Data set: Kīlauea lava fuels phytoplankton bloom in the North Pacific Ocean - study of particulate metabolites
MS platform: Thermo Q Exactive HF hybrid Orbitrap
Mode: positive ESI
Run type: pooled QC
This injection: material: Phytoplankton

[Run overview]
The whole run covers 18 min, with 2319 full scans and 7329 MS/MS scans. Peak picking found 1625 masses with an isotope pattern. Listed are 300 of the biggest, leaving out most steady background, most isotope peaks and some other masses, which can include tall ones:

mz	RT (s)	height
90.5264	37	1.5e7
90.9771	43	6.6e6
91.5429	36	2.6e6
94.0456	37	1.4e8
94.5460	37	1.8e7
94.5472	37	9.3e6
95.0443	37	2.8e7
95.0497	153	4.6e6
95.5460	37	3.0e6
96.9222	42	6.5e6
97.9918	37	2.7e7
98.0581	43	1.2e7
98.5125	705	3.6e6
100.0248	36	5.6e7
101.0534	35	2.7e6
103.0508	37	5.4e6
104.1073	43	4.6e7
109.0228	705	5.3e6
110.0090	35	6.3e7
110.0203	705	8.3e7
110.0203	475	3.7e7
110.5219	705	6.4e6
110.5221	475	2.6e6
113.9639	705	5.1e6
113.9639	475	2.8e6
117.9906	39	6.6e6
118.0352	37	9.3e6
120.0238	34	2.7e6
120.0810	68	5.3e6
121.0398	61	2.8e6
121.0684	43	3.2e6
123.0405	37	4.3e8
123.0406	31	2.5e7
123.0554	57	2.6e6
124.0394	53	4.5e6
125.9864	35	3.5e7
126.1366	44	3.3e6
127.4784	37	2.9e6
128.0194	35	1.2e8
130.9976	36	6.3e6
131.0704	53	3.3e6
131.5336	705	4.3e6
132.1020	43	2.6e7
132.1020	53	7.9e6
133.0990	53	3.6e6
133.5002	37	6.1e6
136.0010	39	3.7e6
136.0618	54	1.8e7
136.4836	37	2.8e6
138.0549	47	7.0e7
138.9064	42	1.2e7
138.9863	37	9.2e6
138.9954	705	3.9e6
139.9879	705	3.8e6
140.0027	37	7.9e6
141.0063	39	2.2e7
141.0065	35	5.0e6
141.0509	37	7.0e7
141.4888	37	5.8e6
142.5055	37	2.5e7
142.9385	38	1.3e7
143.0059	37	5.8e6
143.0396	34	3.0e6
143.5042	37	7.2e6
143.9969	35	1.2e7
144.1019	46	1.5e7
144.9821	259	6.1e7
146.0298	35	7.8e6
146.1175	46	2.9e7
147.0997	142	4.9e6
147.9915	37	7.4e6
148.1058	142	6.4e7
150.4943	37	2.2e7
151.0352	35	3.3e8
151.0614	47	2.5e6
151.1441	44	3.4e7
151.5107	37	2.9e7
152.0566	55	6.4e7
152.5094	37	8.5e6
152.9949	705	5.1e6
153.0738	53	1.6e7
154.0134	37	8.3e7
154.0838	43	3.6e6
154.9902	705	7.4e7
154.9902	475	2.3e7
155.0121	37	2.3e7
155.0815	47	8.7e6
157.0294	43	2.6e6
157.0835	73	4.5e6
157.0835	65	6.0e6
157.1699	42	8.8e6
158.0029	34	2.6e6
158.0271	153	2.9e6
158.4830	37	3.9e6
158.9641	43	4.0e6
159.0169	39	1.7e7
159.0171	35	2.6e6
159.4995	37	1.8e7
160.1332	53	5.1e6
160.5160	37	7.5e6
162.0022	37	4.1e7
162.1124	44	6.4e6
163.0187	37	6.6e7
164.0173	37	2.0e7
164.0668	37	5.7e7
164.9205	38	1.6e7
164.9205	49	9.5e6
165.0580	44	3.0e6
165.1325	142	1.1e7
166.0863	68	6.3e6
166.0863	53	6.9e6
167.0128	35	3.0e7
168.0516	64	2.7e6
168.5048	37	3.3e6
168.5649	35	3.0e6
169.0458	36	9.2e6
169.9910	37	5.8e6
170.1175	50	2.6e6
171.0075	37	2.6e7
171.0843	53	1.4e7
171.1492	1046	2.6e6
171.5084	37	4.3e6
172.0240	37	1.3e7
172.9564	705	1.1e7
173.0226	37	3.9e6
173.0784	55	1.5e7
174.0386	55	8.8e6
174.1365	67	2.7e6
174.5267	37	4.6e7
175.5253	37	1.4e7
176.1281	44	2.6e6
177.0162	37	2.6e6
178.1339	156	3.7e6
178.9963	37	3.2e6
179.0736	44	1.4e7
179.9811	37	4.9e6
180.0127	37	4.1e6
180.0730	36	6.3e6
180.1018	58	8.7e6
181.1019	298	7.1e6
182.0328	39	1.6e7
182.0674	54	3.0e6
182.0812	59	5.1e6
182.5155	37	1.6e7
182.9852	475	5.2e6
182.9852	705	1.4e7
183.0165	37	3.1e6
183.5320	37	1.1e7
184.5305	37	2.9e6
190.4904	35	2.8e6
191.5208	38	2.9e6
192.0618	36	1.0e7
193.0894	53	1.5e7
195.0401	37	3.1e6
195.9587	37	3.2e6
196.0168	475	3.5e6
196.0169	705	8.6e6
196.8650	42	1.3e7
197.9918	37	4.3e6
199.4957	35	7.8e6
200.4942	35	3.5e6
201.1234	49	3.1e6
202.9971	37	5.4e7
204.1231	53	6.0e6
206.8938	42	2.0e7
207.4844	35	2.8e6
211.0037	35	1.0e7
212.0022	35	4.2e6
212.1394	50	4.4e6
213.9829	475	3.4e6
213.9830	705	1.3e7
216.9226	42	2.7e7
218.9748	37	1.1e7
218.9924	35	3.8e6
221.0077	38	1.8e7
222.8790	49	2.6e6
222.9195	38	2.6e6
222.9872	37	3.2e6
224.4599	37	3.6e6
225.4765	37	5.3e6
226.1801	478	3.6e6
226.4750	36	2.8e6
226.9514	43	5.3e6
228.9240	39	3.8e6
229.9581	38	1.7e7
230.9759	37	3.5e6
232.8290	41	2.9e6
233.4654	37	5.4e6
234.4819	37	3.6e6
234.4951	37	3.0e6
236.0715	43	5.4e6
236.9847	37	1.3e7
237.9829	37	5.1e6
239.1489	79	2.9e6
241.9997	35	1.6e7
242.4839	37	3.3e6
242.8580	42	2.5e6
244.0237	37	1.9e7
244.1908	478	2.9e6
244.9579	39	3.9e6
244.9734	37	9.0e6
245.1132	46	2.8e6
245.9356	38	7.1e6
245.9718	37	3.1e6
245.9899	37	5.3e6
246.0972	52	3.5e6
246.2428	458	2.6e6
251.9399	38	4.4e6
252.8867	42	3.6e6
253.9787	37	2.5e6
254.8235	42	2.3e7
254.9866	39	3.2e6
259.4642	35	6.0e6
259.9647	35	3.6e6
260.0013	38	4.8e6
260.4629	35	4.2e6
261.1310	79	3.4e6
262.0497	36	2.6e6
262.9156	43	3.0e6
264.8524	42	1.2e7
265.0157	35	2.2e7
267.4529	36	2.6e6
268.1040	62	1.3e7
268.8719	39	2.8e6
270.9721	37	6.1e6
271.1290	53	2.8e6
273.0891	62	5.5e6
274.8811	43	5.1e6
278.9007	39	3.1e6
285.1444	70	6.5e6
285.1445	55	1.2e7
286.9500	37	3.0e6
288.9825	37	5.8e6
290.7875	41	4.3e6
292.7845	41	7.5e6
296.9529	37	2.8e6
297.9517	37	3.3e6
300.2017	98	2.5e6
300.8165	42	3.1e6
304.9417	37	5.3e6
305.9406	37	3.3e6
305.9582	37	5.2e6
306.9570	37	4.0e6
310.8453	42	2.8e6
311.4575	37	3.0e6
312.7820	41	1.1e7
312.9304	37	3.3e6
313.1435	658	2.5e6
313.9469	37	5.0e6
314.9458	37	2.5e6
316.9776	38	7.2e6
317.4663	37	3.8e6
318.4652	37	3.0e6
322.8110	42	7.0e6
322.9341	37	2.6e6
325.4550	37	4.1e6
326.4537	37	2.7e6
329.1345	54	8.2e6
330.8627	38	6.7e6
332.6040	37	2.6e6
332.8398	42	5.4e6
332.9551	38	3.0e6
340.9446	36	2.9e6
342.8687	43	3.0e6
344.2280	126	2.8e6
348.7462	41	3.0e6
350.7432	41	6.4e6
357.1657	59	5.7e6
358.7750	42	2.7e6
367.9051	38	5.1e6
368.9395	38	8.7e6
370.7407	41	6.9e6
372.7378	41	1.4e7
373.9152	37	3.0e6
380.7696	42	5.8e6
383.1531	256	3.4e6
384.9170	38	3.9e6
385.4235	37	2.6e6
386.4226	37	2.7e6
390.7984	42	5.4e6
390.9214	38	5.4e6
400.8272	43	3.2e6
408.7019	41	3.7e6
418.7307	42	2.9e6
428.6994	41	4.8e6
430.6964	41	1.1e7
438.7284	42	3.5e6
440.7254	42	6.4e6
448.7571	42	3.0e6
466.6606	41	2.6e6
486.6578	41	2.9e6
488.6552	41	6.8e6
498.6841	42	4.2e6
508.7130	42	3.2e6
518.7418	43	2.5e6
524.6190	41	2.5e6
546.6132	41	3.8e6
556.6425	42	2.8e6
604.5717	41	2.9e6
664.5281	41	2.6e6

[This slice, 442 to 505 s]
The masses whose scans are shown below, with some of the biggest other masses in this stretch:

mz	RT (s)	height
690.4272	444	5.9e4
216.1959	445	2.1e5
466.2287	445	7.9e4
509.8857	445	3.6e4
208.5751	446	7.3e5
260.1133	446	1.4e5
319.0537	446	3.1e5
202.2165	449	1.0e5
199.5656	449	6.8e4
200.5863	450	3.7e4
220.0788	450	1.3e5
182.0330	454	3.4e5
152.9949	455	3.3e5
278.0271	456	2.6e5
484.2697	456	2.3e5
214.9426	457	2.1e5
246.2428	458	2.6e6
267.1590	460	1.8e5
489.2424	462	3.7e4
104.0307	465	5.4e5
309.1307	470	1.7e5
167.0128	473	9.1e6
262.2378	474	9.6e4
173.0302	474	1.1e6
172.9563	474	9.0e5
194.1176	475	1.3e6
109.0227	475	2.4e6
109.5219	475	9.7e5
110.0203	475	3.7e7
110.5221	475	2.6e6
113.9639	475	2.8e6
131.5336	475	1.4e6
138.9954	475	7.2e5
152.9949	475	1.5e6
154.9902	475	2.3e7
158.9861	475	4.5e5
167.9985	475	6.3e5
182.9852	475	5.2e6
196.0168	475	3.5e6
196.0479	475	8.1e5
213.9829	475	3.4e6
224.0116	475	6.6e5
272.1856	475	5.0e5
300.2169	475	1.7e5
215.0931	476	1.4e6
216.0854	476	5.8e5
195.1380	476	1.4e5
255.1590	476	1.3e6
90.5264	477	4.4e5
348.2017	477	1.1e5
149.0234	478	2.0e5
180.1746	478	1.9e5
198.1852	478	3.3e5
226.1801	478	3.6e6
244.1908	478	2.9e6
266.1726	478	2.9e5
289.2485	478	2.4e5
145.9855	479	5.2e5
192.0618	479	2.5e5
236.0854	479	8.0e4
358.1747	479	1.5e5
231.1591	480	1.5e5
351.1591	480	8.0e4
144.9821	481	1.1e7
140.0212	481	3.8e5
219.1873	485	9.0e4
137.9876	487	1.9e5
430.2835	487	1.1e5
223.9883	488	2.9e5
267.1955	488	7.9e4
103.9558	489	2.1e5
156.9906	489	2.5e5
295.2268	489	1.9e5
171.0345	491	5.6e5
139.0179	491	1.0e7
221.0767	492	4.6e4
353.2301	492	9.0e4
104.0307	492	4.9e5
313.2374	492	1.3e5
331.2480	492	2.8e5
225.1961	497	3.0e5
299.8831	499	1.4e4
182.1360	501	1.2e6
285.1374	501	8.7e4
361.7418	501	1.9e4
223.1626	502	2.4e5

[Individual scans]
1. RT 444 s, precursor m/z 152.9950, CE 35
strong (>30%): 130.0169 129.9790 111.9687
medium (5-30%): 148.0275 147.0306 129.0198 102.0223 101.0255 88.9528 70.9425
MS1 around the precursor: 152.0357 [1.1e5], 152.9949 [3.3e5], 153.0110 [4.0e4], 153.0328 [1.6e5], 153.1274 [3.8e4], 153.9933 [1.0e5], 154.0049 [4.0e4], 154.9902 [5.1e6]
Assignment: Likely inorganic or metal-containing ion. This scan alone may not settle the call.

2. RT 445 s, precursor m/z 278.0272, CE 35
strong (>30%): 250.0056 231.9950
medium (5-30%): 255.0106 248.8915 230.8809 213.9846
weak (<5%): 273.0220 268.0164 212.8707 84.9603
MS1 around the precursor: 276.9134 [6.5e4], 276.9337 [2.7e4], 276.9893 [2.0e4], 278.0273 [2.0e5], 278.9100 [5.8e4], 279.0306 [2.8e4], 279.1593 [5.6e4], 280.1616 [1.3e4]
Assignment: Likely metal adduct ion.

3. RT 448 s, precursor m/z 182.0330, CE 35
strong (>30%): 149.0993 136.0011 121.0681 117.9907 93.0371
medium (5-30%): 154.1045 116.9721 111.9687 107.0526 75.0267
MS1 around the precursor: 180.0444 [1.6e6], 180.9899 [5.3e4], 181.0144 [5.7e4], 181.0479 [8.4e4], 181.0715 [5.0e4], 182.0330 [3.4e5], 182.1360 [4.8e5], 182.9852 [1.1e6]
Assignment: No confident formula. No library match. The spectrum may be mixed.

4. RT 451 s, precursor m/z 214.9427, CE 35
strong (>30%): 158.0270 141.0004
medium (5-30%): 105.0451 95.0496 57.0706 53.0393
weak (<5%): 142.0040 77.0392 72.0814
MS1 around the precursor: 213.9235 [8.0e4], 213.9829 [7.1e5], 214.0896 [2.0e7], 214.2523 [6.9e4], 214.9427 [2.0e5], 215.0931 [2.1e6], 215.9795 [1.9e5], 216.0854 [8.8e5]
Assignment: No confident formula. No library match. The spectrum may be mixed.

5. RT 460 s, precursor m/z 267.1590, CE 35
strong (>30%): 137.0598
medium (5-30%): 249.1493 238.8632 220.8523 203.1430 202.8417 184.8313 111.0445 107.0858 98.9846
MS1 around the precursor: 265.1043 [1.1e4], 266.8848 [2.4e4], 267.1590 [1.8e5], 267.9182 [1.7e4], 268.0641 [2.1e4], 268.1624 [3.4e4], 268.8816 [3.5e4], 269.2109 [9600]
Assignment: Best ion formula, uncertain: C15H23O4+.
Chance of each structure for C15H22O4 [M+H]+: 8-(4-hydroxy-3-methoxyphenyl)octanoic acid, COc1cc(CCCCCCCC(=O)O)ccc1O (0.13); Gingerol, CCCC(O)CC(=O)CCc1ccc(O)c(OC)c1 (0.05); something else (0.82)
Peaks: 249.1493: C15H21O3+ (loss of H2O); 203.1430: C14H19O+ (loss of CH2O2 + H2O); 137.0598: C8H9O2+; 111.0445: C6H7O2+; 107.0858: C8H11+

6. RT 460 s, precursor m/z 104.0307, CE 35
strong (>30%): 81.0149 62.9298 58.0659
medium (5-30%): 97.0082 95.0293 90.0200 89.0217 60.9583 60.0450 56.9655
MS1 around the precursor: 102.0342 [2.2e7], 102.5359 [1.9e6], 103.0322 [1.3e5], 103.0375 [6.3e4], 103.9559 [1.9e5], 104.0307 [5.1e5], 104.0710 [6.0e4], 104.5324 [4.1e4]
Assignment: No confident formula. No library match.

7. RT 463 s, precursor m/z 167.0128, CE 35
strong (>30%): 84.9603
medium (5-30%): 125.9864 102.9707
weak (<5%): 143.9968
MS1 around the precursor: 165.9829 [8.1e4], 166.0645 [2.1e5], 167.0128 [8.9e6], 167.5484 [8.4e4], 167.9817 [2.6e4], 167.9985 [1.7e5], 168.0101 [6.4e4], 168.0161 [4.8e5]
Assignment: Reads as calcium adduct ion (CaC5H7N2O2+).

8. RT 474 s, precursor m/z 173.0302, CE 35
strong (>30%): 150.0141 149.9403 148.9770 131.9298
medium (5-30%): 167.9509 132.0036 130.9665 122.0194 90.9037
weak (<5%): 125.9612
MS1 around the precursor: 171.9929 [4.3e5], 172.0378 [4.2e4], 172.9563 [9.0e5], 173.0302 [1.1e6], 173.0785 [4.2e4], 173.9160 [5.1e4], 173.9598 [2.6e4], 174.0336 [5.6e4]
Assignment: Likely inorganic or metal-containing ion. This scan alone may not settle the call.

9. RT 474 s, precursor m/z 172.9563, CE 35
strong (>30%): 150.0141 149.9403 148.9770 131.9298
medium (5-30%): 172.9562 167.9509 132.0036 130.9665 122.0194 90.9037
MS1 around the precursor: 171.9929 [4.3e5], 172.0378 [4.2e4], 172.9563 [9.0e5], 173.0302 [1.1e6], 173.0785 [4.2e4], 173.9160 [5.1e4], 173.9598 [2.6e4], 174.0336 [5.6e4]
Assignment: Likely inorganic or metal-containing ion. The spectrum may be mixed.

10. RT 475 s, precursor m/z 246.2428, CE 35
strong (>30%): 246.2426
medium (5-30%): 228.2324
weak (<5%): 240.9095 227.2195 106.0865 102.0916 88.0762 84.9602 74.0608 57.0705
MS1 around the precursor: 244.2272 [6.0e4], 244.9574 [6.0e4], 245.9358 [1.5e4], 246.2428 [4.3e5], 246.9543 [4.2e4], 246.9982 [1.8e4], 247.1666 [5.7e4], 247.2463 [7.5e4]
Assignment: Ion formula C14H32NO2+; adduct and structure open. Class: Fatty Acyls.
Peaks: 246.2426: C14H32NO2+ (precursor); 228.2324: C14H30NO+ (loss of H2O); 57.0705: C4H9+

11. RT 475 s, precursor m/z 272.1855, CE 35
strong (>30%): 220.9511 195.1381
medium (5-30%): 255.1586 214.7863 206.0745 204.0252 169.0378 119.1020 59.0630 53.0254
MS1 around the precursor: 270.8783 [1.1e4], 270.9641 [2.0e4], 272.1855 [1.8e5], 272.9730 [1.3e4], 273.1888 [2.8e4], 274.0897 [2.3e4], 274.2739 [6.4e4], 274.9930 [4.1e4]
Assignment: Best ion formula, uncertain: C14H26NO4+.
Peaks: 195.1381: C12H19O2+ (loss of C2H7NO2)

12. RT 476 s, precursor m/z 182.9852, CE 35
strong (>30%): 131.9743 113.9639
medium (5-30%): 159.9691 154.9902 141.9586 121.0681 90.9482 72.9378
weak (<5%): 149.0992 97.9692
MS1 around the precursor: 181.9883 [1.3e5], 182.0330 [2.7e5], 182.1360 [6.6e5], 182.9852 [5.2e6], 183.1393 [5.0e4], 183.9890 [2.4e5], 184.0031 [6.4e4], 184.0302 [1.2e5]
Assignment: Likely inorganic or metal-containing ion.

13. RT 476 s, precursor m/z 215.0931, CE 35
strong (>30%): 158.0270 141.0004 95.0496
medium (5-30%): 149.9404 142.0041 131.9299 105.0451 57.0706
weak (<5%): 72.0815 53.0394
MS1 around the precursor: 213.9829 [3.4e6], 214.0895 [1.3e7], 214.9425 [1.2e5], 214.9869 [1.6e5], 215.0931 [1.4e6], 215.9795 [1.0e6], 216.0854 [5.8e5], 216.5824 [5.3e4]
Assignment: No confident formula. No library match.

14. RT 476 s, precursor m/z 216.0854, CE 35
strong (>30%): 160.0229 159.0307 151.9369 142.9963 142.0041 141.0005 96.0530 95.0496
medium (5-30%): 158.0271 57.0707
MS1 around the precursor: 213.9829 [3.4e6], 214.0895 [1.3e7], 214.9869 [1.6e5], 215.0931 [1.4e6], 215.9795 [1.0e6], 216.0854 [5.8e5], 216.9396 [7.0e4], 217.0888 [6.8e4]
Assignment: Mass differences fit C4H8 to 160.0229. No confident formula. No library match. The spectrum may be mixed.

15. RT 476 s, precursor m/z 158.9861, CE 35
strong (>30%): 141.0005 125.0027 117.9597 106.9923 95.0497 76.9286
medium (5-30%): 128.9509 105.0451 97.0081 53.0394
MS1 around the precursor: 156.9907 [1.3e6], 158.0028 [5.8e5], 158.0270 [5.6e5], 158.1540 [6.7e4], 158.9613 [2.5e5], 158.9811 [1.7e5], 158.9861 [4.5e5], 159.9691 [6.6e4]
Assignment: No confident formula. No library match. The spectrum may be mixed.

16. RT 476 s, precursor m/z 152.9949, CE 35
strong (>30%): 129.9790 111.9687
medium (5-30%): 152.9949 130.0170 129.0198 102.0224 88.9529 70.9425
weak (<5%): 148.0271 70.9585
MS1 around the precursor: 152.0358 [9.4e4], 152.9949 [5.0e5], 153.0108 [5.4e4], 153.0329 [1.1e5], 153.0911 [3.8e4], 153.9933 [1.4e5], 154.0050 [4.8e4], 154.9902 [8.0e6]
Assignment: Likely inorganic or metal-containing ion. This scan alone may not settle the call.

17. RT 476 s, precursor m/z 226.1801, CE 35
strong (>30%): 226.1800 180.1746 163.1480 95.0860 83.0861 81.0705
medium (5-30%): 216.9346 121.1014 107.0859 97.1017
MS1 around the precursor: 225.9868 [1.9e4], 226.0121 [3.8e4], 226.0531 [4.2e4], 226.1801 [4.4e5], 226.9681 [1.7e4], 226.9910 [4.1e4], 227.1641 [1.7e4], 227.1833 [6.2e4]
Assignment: Ion formula C13H24NO2+; adduct and structure open.
Peaks: 226.1800: C13H24NO2+ (precursor); 180.1746: C12H22N+ (loss of CH2O2); 163.1480: C12H19+ (loss of CH5NO2); 121.1014: C9H13+; 107.0859: C8H11+; 97.1017: C7H13+; 95.0860: C7H11+; 83.0861: C6H11+; 81.0705: C6H9+

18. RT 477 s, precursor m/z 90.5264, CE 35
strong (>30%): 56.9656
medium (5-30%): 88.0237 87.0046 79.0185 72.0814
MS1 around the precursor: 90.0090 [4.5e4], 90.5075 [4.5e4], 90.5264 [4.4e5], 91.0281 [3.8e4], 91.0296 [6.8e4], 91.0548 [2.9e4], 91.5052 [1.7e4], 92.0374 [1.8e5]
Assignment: No confident formula. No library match.

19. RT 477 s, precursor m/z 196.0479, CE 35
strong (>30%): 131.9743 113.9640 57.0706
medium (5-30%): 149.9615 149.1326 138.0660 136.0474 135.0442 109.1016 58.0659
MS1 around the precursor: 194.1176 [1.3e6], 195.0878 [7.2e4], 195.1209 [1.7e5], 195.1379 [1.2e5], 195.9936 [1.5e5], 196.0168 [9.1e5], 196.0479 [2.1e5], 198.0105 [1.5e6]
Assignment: Likely multiply charged ion. This ion alone may not settle the call. The spectrum may be mixed.

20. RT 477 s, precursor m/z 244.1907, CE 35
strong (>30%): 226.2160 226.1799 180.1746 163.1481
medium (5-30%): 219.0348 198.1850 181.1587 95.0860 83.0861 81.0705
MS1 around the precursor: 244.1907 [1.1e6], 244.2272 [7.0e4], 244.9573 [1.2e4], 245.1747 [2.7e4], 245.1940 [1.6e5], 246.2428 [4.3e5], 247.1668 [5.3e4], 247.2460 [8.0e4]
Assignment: Ion C13H26NO3+, likely [M+H]+ of C13H25NO3; structure open. Class: Fatty Acyls.
Chance of each structure for C13H25NO3 [M+H]+: 13-amino-13-oxotridecanoic acid, NC(=O)CCCCCCCCCCCC(=O)O (in silico) (0.21); something else (0.79)
Peaks: 226.1799: C13H24NO2+ (loss of H2O); 198.1850: C12H24NO+ (loss of CH2O2); 181.1587: C12H21O+ (loss of CH5NO2); 180.1746: C12H22N+ (loss of CH2O2 + H2O); 163.1481: C12H19+; 95.0860: C7H11+; 83.0861: C6H11+; 81.0705: C6H9+

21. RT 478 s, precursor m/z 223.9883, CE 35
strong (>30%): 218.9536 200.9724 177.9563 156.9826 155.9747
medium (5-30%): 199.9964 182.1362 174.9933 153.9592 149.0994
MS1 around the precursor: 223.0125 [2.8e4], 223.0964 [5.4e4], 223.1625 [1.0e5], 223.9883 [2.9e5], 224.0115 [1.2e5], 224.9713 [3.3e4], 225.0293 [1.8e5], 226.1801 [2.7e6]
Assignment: Likely inorganic or metal-containing ion.

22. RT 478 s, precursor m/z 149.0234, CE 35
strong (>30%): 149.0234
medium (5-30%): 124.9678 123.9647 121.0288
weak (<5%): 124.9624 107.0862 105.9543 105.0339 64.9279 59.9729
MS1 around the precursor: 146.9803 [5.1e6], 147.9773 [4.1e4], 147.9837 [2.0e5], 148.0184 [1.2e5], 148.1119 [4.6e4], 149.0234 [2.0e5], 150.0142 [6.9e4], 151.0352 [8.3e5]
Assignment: Best ion formula, uncertain: C8H5O3+.

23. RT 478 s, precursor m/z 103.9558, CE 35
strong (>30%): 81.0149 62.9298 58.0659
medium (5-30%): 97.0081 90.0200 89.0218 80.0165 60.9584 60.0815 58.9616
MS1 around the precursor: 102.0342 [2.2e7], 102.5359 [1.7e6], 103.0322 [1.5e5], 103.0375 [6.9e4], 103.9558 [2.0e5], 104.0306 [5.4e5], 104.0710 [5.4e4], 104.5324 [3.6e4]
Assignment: No confident formula. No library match. The spectrum may be mixed.

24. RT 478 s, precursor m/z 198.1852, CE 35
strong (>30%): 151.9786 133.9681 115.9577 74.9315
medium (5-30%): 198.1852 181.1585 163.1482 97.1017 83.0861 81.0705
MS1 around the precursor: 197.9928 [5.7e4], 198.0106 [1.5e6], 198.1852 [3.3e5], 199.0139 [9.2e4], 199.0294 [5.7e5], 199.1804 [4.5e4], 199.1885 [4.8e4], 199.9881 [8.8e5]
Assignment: Ion formula C12H24NO+; adduct and structure open. Some main peaks are unassigned, so the spectrum may be mixed. The spectrum may be mixed.

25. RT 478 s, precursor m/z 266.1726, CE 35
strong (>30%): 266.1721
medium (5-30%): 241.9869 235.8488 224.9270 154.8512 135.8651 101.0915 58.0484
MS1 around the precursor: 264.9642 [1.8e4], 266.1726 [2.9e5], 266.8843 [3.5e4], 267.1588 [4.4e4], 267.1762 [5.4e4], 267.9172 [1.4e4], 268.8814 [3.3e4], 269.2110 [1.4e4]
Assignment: Elutes with scan 20, and the two masses fit one molecule, C13H25NO3, as [M+H]+ there and [M+Na]+ here. The ion is then C13H25NNaO3+.

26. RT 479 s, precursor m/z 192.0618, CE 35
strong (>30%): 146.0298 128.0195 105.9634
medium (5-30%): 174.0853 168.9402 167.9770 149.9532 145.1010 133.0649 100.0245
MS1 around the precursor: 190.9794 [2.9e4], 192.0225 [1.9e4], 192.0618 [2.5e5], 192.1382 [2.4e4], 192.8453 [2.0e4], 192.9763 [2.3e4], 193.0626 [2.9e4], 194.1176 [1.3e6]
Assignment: No confident formula. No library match.

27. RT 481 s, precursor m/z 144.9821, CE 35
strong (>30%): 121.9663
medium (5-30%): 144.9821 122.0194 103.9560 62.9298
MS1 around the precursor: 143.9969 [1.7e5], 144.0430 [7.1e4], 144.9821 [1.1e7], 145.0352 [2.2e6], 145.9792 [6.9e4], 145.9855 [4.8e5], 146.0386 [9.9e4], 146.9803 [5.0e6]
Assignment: Likely inorganic or metal-containing ion.

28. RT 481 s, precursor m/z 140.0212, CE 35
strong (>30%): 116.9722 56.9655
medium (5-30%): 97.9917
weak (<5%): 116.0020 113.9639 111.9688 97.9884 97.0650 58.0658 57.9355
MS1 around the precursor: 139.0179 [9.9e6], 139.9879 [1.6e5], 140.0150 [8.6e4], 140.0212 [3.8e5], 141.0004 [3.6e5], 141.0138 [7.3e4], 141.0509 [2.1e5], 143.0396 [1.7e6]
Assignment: Likely inorganic or metal-containing ion.

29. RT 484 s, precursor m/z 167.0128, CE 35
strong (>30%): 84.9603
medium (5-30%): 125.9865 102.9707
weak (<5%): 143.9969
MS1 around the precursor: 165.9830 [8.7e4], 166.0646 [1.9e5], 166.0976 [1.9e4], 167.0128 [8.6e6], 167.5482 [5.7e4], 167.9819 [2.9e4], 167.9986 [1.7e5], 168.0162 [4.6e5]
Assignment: Reads as calcium adduct ion (CaC5H7N2O2+).

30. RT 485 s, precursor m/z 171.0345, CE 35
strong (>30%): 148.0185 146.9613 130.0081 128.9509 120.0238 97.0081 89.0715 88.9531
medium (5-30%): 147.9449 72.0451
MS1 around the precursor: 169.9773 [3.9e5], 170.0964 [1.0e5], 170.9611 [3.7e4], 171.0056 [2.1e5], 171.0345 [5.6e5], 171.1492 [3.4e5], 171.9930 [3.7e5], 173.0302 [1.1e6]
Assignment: No confident formula. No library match. The spectrum may be mixed.

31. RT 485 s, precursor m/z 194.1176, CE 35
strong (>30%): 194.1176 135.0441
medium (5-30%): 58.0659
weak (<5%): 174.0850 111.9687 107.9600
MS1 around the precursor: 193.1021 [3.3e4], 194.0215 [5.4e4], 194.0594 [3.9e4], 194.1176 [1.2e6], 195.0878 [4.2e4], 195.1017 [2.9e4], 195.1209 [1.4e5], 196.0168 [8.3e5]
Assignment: [M]+ of C11H16NO2; best candidate, uncertain: (4-carboxyphenyl)methyl-trimethylazanium, C[N+](C)(C)Cc1ccc(C(=O)O)cc1.
Chance of each structure for C11H16NO2 [M]+: (4-carboxyphenyl)methyl-trimethylazanium, C[N+](C)(C)Cc1ccc(C(=O)O)cc1 (0.58); (3-carboxyphenyl)methyl-trimethylazanium, C[N+](C)(C)Cc1cccc(C(=O)O)c1 (0.06); something else (0.36)
Peaks: 194.1176: C11H16NO2+ (precursor); 135.0441: C8H7O2+ (loss of C3H9N); 58.0659: C3H8N+

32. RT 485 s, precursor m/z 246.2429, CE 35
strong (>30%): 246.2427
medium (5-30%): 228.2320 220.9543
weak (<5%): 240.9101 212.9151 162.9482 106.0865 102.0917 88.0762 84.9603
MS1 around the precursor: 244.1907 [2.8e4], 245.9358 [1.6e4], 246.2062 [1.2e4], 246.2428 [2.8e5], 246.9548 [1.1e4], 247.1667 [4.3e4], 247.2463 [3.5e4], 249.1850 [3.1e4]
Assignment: Ion formula C14H32NO2+; adduct and structure open.
Peaks: 246.2427: C14H32NO2+ (precursor); 228.2320: C14H30NO+ (loss of H2O)

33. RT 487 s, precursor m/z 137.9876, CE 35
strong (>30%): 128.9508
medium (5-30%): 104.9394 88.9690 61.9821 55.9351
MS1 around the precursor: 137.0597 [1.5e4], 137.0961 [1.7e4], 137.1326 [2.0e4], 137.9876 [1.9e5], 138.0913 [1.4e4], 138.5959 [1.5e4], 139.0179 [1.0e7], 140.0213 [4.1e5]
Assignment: Likely inorganic or metal-containing ion.

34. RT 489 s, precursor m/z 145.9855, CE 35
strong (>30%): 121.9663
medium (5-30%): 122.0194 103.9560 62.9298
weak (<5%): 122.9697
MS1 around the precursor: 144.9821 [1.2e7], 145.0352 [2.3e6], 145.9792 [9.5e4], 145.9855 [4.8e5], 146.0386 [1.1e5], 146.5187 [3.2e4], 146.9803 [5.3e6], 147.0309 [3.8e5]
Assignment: Likely inorganic or metal-containing ion.

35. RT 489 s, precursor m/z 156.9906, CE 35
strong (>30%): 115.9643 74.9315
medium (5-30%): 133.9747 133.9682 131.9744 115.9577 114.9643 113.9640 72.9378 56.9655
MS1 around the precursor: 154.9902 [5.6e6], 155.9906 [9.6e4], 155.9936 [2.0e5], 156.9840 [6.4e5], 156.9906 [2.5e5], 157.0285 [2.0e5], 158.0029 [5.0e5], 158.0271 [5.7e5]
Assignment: Likely inorganic or metal-containing ion. The spectrum may be mixed.

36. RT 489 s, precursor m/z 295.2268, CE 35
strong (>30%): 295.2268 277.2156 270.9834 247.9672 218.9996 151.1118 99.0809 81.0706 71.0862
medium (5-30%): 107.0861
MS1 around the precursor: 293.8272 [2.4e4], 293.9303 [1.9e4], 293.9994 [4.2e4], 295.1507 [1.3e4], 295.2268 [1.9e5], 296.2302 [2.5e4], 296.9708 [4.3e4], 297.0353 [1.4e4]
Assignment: Ion C18H31O3+, likely [M+H]+ of C18H30O3; structure open.
Peaks: 295.2268: C18H31O3+ (precursor); 151.1118: C10H15O+; 107.0861: C8H11+; 99.0809: C6H11O+; 81.0706: C6H9+; 71.0862: C5H11+

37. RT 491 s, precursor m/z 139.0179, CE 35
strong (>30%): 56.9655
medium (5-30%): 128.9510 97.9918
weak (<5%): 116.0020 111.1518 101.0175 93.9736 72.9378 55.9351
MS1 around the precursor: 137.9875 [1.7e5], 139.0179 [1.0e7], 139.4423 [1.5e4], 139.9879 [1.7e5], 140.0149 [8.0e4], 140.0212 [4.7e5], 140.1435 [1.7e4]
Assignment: Reads as calcium adduct ion (CaC4H7N2O+).

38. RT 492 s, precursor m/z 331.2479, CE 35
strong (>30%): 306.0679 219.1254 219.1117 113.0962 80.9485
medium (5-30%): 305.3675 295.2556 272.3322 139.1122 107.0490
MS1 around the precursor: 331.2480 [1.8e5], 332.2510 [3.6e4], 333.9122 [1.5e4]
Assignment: No confident formula. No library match.

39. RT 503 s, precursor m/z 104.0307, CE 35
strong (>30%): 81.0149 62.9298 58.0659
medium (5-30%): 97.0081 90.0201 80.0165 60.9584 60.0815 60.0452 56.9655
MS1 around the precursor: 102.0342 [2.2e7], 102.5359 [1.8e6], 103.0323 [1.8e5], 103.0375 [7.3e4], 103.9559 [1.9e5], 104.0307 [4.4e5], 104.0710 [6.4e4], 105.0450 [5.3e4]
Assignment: No confident formula. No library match.

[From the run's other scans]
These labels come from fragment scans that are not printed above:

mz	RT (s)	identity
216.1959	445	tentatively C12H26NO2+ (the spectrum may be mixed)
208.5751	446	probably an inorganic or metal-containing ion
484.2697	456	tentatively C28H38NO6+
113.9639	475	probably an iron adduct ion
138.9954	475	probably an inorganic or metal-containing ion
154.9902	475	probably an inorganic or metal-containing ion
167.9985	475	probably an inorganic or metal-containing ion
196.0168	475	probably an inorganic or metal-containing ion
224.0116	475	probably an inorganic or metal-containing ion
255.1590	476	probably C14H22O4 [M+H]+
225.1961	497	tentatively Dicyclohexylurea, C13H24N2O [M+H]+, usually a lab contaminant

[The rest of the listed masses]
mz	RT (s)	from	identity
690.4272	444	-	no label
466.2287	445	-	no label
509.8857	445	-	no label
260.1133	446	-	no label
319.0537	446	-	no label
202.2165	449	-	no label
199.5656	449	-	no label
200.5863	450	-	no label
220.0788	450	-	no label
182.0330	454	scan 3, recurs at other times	no label (perhaps background, or a peak's tail)
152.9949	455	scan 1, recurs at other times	probably an inorganic or metal-containing ion (perhaps background, or a peak's tail)
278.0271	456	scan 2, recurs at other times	probably a metal adduct ion (perhaps background, or a peak's tail)
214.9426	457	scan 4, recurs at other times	no label (perhaps background, or a peak's tail)
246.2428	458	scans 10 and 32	C14H32NO2+
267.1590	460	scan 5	tentatively C15H23O4+
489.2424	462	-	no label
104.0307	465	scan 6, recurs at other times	no label (perhaps background, or a peak's tail)
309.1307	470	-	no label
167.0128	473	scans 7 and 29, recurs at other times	probably a calcium adduct ion (perhaps background, or a peak's tail)
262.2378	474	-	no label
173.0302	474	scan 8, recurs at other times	probably an inorganic or metal-containing ion (perhaps background, or a peak's tail)
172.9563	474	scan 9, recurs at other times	probably an inorganic or metal-containing ion (perhaps background, or a peak's tail)
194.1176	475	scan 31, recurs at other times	tentatively (4-carboxyphenyl)methyl-trimethylazanium, C11H16NO2 [M]+, usually a lab contaminant (perhaps background, or a peak's tail)
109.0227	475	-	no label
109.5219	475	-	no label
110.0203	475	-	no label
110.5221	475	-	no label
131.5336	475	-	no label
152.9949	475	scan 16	probably an inorganic or metal-containing ion
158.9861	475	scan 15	no label
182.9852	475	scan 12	probably an inorganic or metal-containing ion
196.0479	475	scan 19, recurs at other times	probably a multiply charged ion (perhaps background, or a peak's tail)
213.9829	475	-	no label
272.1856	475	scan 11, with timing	probably [M+NH4]+ of the molecule that gives 255.1590 (C14H22O4)
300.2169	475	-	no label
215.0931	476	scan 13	no label
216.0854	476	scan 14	no label
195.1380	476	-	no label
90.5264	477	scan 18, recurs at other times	no label (perhaps background, or a peak's tail)
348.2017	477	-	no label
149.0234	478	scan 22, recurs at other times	tentatively C8H5O3+ (perhaps background, or a peak's tail)
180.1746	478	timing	probably an in-source fragment of the molecule that gives 244.1908 (C13H25NO3)
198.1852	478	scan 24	probably C12H24NO+ (the spectrum may be mixed)
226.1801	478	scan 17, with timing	probably [M+H-H2O]+ of the molecule that gives 244.1908 (C13H25NO3)
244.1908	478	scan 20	probably C13H25NO3 [M+H]+
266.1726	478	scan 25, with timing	probably [M+Na]+ of the molecule that gives 244.1908 (C13H25NO3)
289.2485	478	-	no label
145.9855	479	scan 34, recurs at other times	probably an inorganic or metal-containing ion (perhaps background, or a peak's tail)
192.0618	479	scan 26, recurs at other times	no label (perhaps background, or a peak's tail)
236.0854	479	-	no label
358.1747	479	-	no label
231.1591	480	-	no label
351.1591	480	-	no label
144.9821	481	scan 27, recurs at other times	probably an inorganic or metal-containing ion (perhaps background, or a peak's tail)
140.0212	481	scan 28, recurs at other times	probably an inorganic or metal-containing ion (perhaps background, or a peak's tail)
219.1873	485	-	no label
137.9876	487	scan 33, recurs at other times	probably an inorganic or metal-containing ion (perhaps background, or a peak's tail)
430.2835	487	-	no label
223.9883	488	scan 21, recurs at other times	probably an inorganic or metal-containing ion (perhaps background, or a peak's tail)
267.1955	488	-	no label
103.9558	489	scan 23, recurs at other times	no label (perhaps background, or a peak's tail)
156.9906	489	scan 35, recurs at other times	probably an inorganic or metal-containing ion (perhaps background, or a peak's tail)
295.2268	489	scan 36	probably C18H30O3 [M+H]+
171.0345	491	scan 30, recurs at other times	no label (perhaps background, or a peak's tail)
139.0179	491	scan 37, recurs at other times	probably a calcium adduct ion (perhaps background, or a peak's tail)
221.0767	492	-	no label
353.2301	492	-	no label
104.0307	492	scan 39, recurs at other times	no label (perhaps background, or a peak's tail)
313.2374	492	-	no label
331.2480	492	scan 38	no label
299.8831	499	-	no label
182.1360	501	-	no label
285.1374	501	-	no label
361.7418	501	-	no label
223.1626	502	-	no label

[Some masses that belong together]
- At 476 s, 2 masses probably come from one molecule, C14H22O4: 255.1590 [M+H]+ and 272.1856 [M+NH4]+.
- At 478 s, 4 masses probably come from one molecule, C13H25NO3: 244.1908 [M+H]+, 266.1726 [M+Na]+, 226.1801 [M+H-H2O]+ and 180.1746 fragment.